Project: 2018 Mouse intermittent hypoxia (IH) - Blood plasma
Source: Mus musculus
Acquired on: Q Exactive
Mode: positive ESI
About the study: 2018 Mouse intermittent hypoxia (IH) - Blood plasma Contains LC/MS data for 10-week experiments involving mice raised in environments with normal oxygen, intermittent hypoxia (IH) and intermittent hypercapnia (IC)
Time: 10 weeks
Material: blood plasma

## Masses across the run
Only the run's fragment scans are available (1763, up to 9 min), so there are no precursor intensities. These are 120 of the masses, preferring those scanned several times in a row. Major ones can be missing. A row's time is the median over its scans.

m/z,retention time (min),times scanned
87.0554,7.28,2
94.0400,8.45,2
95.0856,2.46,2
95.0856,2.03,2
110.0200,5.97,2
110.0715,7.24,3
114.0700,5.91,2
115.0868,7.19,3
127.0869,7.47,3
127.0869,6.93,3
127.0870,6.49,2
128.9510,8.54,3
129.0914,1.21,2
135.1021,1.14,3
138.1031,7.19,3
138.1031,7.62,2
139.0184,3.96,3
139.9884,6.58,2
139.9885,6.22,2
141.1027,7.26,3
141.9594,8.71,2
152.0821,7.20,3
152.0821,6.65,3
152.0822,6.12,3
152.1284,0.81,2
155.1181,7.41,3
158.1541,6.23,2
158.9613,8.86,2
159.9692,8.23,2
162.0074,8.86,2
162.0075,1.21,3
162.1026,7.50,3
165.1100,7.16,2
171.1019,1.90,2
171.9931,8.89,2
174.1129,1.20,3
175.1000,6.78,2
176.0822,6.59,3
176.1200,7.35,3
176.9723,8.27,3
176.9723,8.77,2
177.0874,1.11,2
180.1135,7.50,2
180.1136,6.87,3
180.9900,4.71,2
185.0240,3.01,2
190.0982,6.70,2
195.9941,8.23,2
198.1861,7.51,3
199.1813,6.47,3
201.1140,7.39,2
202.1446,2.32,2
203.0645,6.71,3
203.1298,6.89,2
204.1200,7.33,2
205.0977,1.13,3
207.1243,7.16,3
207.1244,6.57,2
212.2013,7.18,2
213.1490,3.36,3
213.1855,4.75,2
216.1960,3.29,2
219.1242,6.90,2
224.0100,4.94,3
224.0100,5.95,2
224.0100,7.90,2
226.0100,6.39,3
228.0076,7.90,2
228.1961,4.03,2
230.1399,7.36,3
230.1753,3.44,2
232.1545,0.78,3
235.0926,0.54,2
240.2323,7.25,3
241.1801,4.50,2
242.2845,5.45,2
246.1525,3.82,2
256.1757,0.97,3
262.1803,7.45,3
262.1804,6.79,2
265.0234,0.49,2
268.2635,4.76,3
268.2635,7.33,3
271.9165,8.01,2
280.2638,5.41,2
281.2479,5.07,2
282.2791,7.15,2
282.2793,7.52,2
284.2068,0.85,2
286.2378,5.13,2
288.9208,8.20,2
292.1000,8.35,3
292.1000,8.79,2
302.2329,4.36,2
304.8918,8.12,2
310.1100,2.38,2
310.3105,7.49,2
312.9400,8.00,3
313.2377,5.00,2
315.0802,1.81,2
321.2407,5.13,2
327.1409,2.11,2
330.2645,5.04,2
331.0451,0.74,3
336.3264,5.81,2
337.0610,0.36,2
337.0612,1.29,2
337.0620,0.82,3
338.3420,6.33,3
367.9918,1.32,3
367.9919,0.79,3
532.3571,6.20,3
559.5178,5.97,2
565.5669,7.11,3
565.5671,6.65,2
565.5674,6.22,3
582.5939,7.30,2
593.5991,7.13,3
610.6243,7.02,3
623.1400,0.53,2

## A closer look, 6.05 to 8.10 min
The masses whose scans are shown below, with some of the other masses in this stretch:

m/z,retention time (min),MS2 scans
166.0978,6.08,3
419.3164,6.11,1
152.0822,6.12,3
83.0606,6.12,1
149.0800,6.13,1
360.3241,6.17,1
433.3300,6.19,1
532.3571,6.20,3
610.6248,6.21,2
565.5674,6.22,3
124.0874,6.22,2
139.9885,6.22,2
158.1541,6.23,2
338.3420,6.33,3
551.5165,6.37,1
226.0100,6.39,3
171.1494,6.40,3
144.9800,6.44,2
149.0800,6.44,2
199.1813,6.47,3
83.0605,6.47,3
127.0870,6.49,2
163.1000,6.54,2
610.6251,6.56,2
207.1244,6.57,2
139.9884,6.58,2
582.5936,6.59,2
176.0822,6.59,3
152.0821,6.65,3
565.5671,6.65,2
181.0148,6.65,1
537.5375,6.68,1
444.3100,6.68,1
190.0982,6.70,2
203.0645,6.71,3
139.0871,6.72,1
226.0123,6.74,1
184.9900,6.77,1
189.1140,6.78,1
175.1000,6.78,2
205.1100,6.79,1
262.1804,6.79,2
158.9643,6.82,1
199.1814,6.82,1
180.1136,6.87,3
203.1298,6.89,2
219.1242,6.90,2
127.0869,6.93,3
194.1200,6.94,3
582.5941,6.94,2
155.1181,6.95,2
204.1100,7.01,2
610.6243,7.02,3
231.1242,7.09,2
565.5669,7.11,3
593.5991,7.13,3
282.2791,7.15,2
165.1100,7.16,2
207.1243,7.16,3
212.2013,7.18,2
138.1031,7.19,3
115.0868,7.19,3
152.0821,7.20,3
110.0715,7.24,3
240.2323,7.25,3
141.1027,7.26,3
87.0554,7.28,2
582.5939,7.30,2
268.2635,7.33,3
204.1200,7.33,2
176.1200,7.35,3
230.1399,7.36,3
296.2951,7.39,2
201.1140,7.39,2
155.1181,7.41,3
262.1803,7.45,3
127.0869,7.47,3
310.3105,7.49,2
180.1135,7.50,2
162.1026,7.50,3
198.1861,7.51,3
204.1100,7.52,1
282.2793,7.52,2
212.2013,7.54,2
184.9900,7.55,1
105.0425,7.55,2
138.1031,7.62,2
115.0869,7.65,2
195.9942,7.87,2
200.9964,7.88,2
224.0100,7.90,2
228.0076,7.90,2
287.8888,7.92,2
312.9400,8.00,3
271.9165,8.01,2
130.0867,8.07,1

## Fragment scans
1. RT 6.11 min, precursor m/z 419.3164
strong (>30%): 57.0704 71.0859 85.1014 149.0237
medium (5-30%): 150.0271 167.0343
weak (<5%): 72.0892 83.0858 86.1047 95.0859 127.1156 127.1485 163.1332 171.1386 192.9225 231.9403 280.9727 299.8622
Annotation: Candidate ion formulas, none certain: C26H43O4+ 0.89. If C26H43O4+: fragments: 167.0343 C8H7O4+, 149.0237 C8H5O3+, 85.1014 C6H13+, 71.0859 C5H11+, 57.0704 C4H9+. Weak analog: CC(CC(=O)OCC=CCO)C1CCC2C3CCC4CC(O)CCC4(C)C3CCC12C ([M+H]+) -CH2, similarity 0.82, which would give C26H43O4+.

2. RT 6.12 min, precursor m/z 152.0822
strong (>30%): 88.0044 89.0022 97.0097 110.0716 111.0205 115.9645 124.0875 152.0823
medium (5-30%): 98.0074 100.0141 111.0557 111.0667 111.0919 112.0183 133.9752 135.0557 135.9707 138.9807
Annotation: Best ion formula, uncertain: C7H10N3O+.

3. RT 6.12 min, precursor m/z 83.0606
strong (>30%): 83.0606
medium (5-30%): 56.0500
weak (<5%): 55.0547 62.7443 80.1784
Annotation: Likely formula C4H6N2 ([M+H]+, ion C4H7N2+). A better scan would help confirm this. (p = 0.91).
Assigned peaks:
  56.0500 = C3H6N+ (HCN lost)
  83.0606 = precursor
Ranked candidates for C4H6N2 [M+H]+:
  Fomepizole, Cc1cn[nH]c1, p=0.32
  2-Methylimidazole, Cc1ncc[nH]1, p=0.06
  1-Methylimidazole, Cn1ccnc1, p=0.06
  other, p=0.56

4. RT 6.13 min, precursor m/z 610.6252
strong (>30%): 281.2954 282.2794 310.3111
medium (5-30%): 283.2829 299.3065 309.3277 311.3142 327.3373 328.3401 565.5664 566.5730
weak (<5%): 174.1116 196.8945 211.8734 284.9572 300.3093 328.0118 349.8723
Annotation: Precursor loses C2H7N to 565.5664. Candidate ion formulas, none certain: C38H80N3O2+ 0.57. The first would be C38H79N3O2 as [M+H]+. If C38H80N3O2+: assigned product ions: 565.5664 C36H73N2O2+, 327.3373 C20H43N2O+, 310.3111 C20H40NO+, 309.3277 C20H41N2+, 299.3065 C18H39N2O+, 282.2794 C18H36NO+, 281.2954 C18H37N2+.

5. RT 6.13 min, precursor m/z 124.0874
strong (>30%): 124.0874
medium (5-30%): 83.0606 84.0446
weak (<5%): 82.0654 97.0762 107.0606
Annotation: The ion is C6H10N3+.

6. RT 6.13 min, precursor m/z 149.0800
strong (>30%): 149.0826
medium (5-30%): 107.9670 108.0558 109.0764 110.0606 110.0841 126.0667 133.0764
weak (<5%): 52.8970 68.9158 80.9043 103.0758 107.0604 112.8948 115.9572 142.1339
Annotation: Precursor loses CH2O2 to 103.0758. Low-mass fragments fit 103.0758 C5H11O2+.

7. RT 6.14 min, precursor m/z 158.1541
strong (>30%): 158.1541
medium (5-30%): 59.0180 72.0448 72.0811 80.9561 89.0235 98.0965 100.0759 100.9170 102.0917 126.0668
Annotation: The ion is C9H20NO+. (p = 0.99).
Assigned peaks:
  72.0448 = C3H6NO+ (C6H14 lost)
  72.0811 = C4H10N+ (C5H10O lost)
  98.0965 = C6H12N+ (C3H8O lost)
  100.0759 = C5H10NO+ (C4H10 lost)
  102.0917 = C5H12NO+ (C4H8 lost)
  158.1541 = precursor
Ranked candidates for C9H20NO [M]+:
  4-butyl-4-methylmorpholin-4-ium, CCCC[N+]1(C)CCOCC1, p=0.20
  other, p=0.80

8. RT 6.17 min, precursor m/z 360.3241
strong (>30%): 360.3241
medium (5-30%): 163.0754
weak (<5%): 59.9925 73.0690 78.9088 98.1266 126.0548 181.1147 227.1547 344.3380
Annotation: The ion is C22H43NNaO+. Another ion of the same compound would help confirm this.

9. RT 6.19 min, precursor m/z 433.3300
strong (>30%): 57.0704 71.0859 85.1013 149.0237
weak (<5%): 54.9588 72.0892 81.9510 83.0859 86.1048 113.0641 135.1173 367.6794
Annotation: Likely formula C27H44O4 ([M+H]+, ion C27H45O4+). (p = 0.92). Class: Benzene and substituted derivatives.
Assigned peaks:
  57.0704 = C4H9+
  71.0859 = C5H11+
  83.0859 = C6H11+
  85.1013 = C6H13+
  149.0237 = C8H5O3+
Ranked candidates for C27H44O4 [M+H]+:
  CC(C)CCCCCCCOC(=O)c1ccccc1C(=O)OCCCCCCC(C)C, p=0.14
  2-O-decyl 1-O-nonyl benzene-1,2-dicarboxylate, CCCCCCCCCCOC(=O)c1ccccc1C(=O)OCCCCCCCCC, p=0.09
  other, p=0.77

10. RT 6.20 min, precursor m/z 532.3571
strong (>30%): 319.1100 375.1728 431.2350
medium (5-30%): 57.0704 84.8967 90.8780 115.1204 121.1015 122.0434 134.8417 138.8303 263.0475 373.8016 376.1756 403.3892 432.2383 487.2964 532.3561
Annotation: Low-mass fragments fit 121.1015 C9H13+, 57.0704 C4H9+.

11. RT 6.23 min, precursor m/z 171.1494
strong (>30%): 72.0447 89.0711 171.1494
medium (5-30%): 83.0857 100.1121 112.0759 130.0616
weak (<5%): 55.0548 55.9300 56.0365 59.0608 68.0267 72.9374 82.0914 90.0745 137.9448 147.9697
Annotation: Likely formula C9H18N2O ([M+H]+, ion C9H19N2O+). (p = 0.88).
Assigned peaks:
  72.0447 = C3H6NO+ (C6H13N lost)
  83.0857 = C6H11+ (C3H8N2O lost)
  89.0711 = C3H9N2O+ (C6H10 lost)
  100.1121 = C6H14N+ (C3H5NO lost)
  112.0759 = C6H10NO+ (C3H9N lost)
  171.1494 = precursor
Ranked candidates for C9H18N2O [M+H]+:
  3-Cyclohexyl-1,1-dimethylurea, CN(C)C(=O)NC1CCCCC1, p=0.27
  other, p=0.73

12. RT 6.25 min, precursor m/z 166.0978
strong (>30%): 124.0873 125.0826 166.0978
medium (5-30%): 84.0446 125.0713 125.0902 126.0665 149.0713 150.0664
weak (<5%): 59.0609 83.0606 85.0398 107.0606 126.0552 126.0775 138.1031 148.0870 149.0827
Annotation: Likely formula C8H11N3O ([M+H]+, ion C8H12N3O+). (p = 0.87).
Assigned peaks:
  59.0609 = C2H7N2+ (C6H5NO lost)
  83.0606 = C4H7N2+ (C4H5NO lost)
  84.0446 = C4H6NO+ (C4H6N2 lost)
  124.0873 = C6H10N3+ (C2H2O lost)
  125.0713 = C6H9N2O+ (C2H3N lost)
  126.0665 = C5H8N3O+ (C3H4 lost)
  149.0713 = C8H9N2O+ (NH3 lost)
  150.0664 = C7H8N3O+ (CH4 lost)
  166.0978 = precursor
Ranked candidates for C8H11N3O [M+H]+:
  N-(2,5-dimethylpyrimidin-4-yl)acetamide, CC(=O)Nc1nc(C)ncc1C (in silico), p=0.09
  CC(=O)Nc1cnc(C)nc1C (in silico), p=0.04
  CC(=O)Nc1nc(C)cnc1C (in silico), p=0.04
  other, p=0.83

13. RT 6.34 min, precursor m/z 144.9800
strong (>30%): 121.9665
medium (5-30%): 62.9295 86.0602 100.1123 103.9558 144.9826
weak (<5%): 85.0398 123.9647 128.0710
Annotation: Not annotated.

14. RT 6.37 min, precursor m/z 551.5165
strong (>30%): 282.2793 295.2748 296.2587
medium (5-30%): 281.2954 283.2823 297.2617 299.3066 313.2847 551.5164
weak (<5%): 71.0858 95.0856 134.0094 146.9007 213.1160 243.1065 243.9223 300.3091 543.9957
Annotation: Best ion formula, uncertain: C34H67N2O3+. (p = 0.84).
Assigned peaks:
  281.2954 = C18H37N2+
  282.2793 = C18H36NO+
  295.2748 = C18H35N2O+
  296.2587 = C18H34NO2+
  299.3066 = C18H39N2O+
  313.2847 = C18H37N2O2+
  551.5164 = precursor

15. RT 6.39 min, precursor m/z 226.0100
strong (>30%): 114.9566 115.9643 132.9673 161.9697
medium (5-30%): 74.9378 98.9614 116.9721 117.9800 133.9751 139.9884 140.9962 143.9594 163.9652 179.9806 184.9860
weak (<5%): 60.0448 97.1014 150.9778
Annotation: Likely inorganic or metal-containing ion. (p = 0.80)

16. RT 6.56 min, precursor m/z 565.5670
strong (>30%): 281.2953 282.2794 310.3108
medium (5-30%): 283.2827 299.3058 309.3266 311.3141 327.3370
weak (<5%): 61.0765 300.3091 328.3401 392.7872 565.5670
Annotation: [M+H]+ of C36H72N2O2; probably N-[2-(hexadecanoylamino)ethyl]octadecanamide, CCCCCCCCCCCCCCCCCC(=O)NCCNC(=O)CCCCCCCCCCCCCCC or a near isomer. (p = 0.73).
Assigned peaks:
  281.2953 = C18H37N2+
  282.2794 = C18H36NO+
  299.3058 = C18H39N2O+
  309.3266 = C20H41N2+
  310.3108 = C20H40NO+
  327.3370 = C20H43N2O+
  565.5670 = precursor

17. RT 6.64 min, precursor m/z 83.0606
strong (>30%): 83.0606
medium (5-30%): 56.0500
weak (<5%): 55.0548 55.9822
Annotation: Likely formula C4H6N2 ([M+H]+, ion C4H7N2+). A better scan would help confirm this. (p = 0.92).
Assigned peaks:
  56.0500 = C3H6N+ (HCN lost)
  83.0606 = precursor
Ranked candidates for C4H6N2 [M+H]+:
  Fomepizole, Cc1cn[nH]c1, p=0.34
  2-Methylimidazole, Cc1ncc[nH]1, p=0.10
  1-Methylimidazole, Cn1ccnc1, p=0.07
  other, p=0.49

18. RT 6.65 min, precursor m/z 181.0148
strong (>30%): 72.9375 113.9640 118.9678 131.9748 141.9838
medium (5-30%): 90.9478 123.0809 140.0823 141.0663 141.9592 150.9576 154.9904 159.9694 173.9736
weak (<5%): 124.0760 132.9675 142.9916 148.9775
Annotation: Likely inorganic or metal-containing ion. (p = 0.80)

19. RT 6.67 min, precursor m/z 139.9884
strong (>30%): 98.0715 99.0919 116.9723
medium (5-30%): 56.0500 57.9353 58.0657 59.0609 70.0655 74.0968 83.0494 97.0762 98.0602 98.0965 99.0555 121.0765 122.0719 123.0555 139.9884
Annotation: Reads as nickel adduct ion (NiC4H6N2+). (p = 0.60)

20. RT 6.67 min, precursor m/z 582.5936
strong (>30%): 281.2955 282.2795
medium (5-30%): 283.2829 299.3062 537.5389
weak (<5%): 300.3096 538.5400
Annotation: Elutes with scan 16, and the two masses fit one molecule, C36H72N2O2, as [M+H]+ there and [M+NH4]+ here. [M+NH4]+ of C36H72N2O2; probably N-[2-(hexadecanoylamino)ethyl]octadecanamide, CCCCCCCCCCCCCCCCCC(=O)NCCNC(=O)CCCCCCCCCCCCCCC or a near isomer. (p = 0.72).
Assigned peaks:
  281.2955 = C18H37N2+
  282.2795 = C18H36NO+
  299.3062 = C18H39N2O+

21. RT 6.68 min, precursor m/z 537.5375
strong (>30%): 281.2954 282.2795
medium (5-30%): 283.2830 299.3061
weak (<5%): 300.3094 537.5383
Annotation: [M+H]+ of C34H68N2O2; a weak lead is N-[2-(hexadecanoylamino)ethyl]hexadecanamide, CCCCCCCCCCCCCCCC(=O)NCCNC(=O)CCCCCCCCCCCCCCC or something close to it. (p = 0.68).
Assigned peaks:
  281.2954 = C18H37N2+
  282.2795 = C18H36NO+
  299.3061 = C18H39N2O+
  537.5383 = precursor

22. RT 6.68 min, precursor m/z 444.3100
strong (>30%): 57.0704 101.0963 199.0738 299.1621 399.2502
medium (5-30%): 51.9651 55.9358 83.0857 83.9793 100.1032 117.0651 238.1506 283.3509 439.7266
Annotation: Likely formula C20H43O7P ([M+NH4]+, ion C20H47NO7P+). (p = 0.86).
Assigned peaks:
  57.0704 = C4H9+
  83.0857 = C6H11+
  101.0963 = C6H13O+
  199.0738 = C6H16O5P+
  299.1621 = C12H28O6P+ (C8H19NO lost)
  399.2502 = C18H40O7P+ (C2H7N lost)

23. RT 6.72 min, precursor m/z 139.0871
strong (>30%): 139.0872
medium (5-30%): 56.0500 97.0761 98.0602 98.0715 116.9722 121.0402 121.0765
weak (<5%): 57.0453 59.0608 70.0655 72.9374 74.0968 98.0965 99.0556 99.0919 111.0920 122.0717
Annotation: Best ion formula, uncertain: C7H11N2O+. (p = 0.81).
Assigned peaks:
  56.0500 = C3H6N+ (C4H5NO lost)
  57.0453 = C2H5N2+ (C5H6O lost)
  59.0608 = C2H7N2+ (C5H4O lost)
  70.0655 = C4H8N+ (C3H3NO lost)
  97.0761 = C5H9N2+ (C2H2O lost)
  98.0602 = C5H8NO+ (C2H3N lost)
  99.0556 = C4H7N2O+ (C3H4 lost)
  111.0920 = C6H11N2+ (CO lost)
  121.0765 = C7H9N2+ (H2O lost)
  139.0872 = precursor

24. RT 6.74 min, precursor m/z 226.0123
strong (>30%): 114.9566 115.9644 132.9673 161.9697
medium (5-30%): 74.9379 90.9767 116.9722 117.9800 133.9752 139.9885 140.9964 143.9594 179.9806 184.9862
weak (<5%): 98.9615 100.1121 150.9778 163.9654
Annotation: Likely inorganic or metal-containing ion. (p = 0.80)

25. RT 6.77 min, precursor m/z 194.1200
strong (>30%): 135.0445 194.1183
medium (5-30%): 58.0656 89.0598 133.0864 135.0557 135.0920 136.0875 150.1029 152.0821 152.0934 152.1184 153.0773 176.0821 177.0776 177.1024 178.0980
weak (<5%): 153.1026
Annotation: Low-mass fragments fit 89.0598 C4H9O2+, 58.0656 C3H8N+. Often a marker: 89.0598 (polyethylene glycol unit); isomers are possible.

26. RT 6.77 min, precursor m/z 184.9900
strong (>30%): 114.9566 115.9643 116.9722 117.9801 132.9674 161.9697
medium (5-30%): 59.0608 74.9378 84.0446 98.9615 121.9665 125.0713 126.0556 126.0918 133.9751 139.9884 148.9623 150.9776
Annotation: Likely inorganic or metal-containing ion. (p = 0.80)

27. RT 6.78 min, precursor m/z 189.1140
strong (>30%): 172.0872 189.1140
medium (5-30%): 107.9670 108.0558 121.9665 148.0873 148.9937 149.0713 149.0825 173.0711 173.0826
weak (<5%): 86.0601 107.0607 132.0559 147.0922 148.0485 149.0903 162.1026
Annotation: Best ion formula, uncertain: C10H13N4+. A better scan would help confirm this. (p = 0.72).
Assigned peaks:
  107.0607 = C6H7N2+ (C4H6N2 lost)
  108.0558 = C5H6N3+ (C5H7N lost)
  132.0559 = C7H6N3+ (C3H7N lost)
  147.0922 = C9H11N2+ (CH2N2 lost)
  148.0873 = C8H10N3+ (C2H3N lost)
  149.0825 = C7H9N4+ (C3H4 lost)
  162.1026 = C9H12N3+ (HCN lost)
  172.0872 = C10H10N3+ (NH3 lost)
  173.0826 = C9H9N4+ (CH4 lost)
  189.1140 = precursor

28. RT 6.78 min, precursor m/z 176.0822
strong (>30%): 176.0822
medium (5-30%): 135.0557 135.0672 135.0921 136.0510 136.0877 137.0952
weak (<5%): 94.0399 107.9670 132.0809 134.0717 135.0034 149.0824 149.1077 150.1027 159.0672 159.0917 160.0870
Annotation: Best ion formula, uncertain: C9H10N3O+. A better scan would help confirm this. (p = 0.90).
Assigned peaks:
  94.0399 = C4H4N3+ (C5H6O lost)
  134.0717 = C7H8N3+ (C2H2O lost)
  135.0557 = C7H7N2O+ (C2H3N lost)
  135.0672 = C8H9NO+•
  136.0510 = C6H6N3O+ (C3H4 lost)
  176.0822 = precursor

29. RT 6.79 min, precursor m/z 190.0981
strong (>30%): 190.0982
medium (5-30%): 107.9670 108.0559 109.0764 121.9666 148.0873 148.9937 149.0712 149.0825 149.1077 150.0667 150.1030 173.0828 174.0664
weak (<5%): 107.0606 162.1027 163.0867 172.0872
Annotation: Best ion formula, uncertain: C10H12N3O+. Another ion of the same compound would help confirm this.

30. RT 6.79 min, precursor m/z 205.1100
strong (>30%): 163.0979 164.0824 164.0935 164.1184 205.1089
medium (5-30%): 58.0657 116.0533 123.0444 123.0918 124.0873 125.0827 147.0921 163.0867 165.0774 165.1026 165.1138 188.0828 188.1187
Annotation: Precursor loses NH3 to 188.0828. Low-mass fragments fit 165.1138 C8H13N4+, 163.0979 C8H11N4+, 147.0921 C9H11N2+, 125.0827 C5H9N4+, 124.0873 C6H10N3+, 123.0918 C7H11N2+, 58.0657 C3H8N+.

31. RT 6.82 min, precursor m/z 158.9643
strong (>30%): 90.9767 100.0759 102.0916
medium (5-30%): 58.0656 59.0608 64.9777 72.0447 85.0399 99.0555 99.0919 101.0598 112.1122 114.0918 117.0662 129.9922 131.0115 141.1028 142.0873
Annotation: No annotation.

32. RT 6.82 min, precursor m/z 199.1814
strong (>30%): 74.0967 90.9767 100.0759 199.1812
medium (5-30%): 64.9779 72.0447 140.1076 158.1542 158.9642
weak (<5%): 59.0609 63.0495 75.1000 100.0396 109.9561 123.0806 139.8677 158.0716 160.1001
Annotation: Likely formula C11H22N2O ([M+H]+, ion C11H23N2O+). A better scan would help confirm this. (p = 0.88).
Assigned peaks:
  72.0447 = C3H6NO+ (C8H17N lost)
  74.0967 = C4H12N+ (C7H11NO lost)
  100.0759 = C5H10NO+ (C6H13N lost)
  140.1076 = C8H14NO+ (C3H9N lost)
  158.1542 = C9H20NO+ (C2H3N lost)
  199.1812 = precursor
Ranked candidates for C11H22N2O [M+H]+:
  3-cyclohexyl-1,1-diethylurea, CCN(CC)C(=O)NC1CCCCC1, p=0.18
  other, p=0.82

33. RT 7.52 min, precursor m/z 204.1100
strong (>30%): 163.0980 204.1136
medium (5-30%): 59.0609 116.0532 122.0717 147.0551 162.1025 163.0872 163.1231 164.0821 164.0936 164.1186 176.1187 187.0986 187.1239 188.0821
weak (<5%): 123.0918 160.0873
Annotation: Low-mass fragments fit 164.1186 C9H14N3+, 163.0980 C8H11N4+, 162.1025 C9H12N3+, 123.0918 C7H11N2+, 122.0717 C6H8N3+, 59.0609 C2H7N2+.

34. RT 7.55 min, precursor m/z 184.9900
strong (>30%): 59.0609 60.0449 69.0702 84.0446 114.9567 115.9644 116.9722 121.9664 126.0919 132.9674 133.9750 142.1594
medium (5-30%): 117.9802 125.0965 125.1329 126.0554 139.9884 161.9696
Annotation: Unknown.

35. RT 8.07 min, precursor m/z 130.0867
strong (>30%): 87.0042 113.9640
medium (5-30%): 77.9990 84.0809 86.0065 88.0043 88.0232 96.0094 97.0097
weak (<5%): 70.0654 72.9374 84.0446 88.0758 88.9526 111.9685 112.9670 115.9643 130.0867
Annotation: Best ion formula, uncertain: C6H12NO2+. Some main peaks are unassigned, so the spectrum may be mixed.

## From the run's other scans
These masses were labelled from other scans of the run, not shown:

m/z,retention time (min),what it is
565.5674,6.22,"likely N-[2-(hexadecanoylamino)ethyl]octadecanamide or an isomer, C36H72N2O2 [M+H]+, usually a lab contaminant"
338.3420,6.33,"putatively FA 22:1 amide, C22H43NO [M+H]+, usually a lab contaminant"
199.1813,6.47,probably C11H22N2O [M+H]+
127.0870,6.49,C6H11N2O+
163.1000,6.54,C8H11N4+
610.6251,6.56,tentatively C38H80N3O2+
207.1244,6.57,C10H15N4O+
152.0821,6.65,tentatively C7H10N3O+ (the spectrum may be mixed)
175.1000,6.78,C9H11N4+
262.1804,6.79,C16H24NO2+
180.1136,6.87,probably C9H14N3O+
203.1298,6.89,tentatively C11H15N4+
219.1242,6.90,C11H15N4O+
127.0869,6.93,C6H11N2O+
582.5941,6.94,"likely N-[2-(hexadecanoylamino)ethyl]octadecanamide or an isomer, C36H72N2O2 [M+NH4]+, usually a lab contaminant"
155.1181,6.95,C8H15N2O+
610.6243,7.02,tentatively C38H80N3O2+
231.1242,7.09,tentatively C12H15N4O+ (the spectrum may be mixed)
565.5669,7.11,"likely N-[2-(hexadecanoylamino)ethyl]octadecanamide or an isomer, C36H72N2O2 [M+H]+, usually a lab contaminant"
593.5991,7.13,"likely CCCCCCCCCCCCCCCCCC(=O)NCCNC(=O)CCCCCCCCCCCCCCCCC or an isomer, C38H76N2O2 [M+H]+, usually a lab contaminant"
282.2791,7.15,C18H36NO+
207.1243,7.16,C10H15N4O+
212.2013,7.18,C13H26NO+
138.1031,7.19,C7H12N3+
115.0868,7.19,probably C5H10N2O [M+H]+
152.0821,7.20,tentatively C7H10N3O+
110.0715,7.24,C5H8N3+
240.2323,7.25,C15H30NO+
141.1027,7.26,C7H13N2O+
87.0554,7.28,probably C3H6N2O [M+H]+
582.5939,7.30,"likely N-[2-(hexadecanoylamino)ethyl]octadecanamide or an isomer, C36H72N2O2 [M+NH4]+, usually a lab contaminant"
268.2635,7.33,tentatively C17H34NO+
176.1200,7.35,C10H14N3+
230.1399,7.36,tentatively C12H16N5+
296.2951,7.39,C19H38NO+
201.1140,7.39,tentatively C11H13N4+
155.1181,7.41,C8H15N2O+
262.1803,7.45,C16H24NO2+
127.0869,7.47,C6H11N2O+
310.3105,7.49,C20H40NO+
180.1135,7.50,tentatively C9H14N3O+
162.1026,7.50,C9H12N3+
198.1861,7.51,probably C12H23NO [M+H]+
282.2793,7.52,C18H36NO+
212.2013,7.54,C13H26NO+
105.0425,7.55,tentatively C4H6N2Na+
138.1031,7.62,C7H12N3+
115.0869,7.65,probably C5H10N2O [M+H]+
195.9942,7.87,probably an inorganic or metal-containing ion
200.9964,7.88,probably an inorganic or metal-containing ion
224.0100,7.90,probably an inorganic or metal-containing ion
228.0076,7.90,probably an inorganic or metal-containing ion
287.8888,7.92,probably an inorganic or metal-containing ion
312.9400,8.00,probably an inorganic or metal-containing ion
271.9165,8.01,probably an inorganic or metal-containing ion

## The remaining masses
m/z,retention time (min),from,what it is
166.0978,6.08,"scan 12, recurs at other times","probably C8H11N3O [M+H]+ (perhaps background, or a peak's tail)"
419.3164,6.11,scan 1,unknown
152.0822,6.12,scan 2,tentatively C7H10N3O+
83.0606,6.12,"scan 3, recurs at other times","probably C4H6N2 [M+H]+ (perhaps background, or a peak's tail)"
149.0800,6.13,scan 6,unknown
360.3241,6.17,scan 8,probably C22H43NNaO+
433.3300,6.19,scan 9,probably C27H44O4 [M+H]+
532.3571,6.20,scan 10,unknown
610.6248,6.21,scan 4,unknown
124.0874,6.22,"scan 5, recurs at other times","probably C6H10N3+ (perhaps background, or a peak's tail)"
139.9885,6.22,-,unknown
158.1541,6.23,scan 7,C9H20NO+
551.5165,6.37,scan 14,tentatively C34H67N2O3+
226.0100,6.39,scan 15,probably an inorganic or metal-containing ion
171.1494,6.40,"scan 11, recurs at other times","probably C9H18N2O [M+H]+ (perhaps background, or a peak's tail)"
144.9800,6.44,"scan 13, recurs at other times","unknown (perhaps background, or a peak's tail)"
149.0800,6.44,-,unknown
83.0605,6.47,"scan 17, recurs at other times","probably C4H6N2 [M+H]+ (perhaps background, or a peak's tail)"
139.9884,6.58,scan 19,probably a nickel adduct ion
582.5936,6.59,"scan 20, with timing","probably [M+NH4]+ of the molecule that gives 565.5671 (likely N-[2-(hexadecanoylamino)ethyl]octadecanamide or an isomer), usually a lab contaminant"
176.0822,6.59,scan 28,tentatively C9H10N3O+
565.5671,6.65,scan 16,"likely N-[2-(hexadecanoylamino)ethyl]octadecanamide or an isomer, C36H72N2O2 [M+H]+, usually a lab contaminant"
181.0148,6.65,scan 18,probably an inorganic or metal-containing ion
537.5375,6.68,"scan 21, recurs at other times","tentatively N-[2-(hexadecanoylamino)ethyl]hexadecanamide or an isomer, C34H68N2O2 [M+H]+, usually a lab contaminant (perhaps background, or a peak's tail)"
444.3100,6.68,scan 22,probably C20H43O7P [M+NH4]+
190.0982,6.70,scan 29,tentatively C10H12N3O+
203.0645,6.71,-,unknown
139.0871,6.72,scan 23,tentatively C7H11N2O+
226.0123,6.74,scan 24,probably an inorganic or metal-containing ion
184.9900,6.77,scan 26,probably an inorganic or metal-containing ion
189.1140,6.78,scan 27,tentatively C10H13N4+
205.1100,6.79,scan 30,unknown
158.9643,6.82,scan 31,unknown
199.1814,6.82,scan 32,probably C11H22N2O [M+H]+
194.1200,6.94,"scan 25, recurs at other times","unknown (perhaps background, or a peak's tail)"
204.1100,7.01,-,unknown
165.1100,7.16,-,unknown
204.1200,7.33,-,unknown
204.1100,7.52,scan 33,unknown
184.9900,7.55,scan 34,unknown
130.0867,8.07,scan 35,tentatively C6H12NO2+ (the spectrum may be mixed)

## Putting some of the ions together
- At 6.65 min, 2 masses probably come from one molecule, likely N-[2-(hexadecanoylamino)ethyl]octadecanamide or an isomer (C36H72N2O2), usually a lab contaminant: 565.5671 [M+H]+ and 582.5936 [M+NH4]+.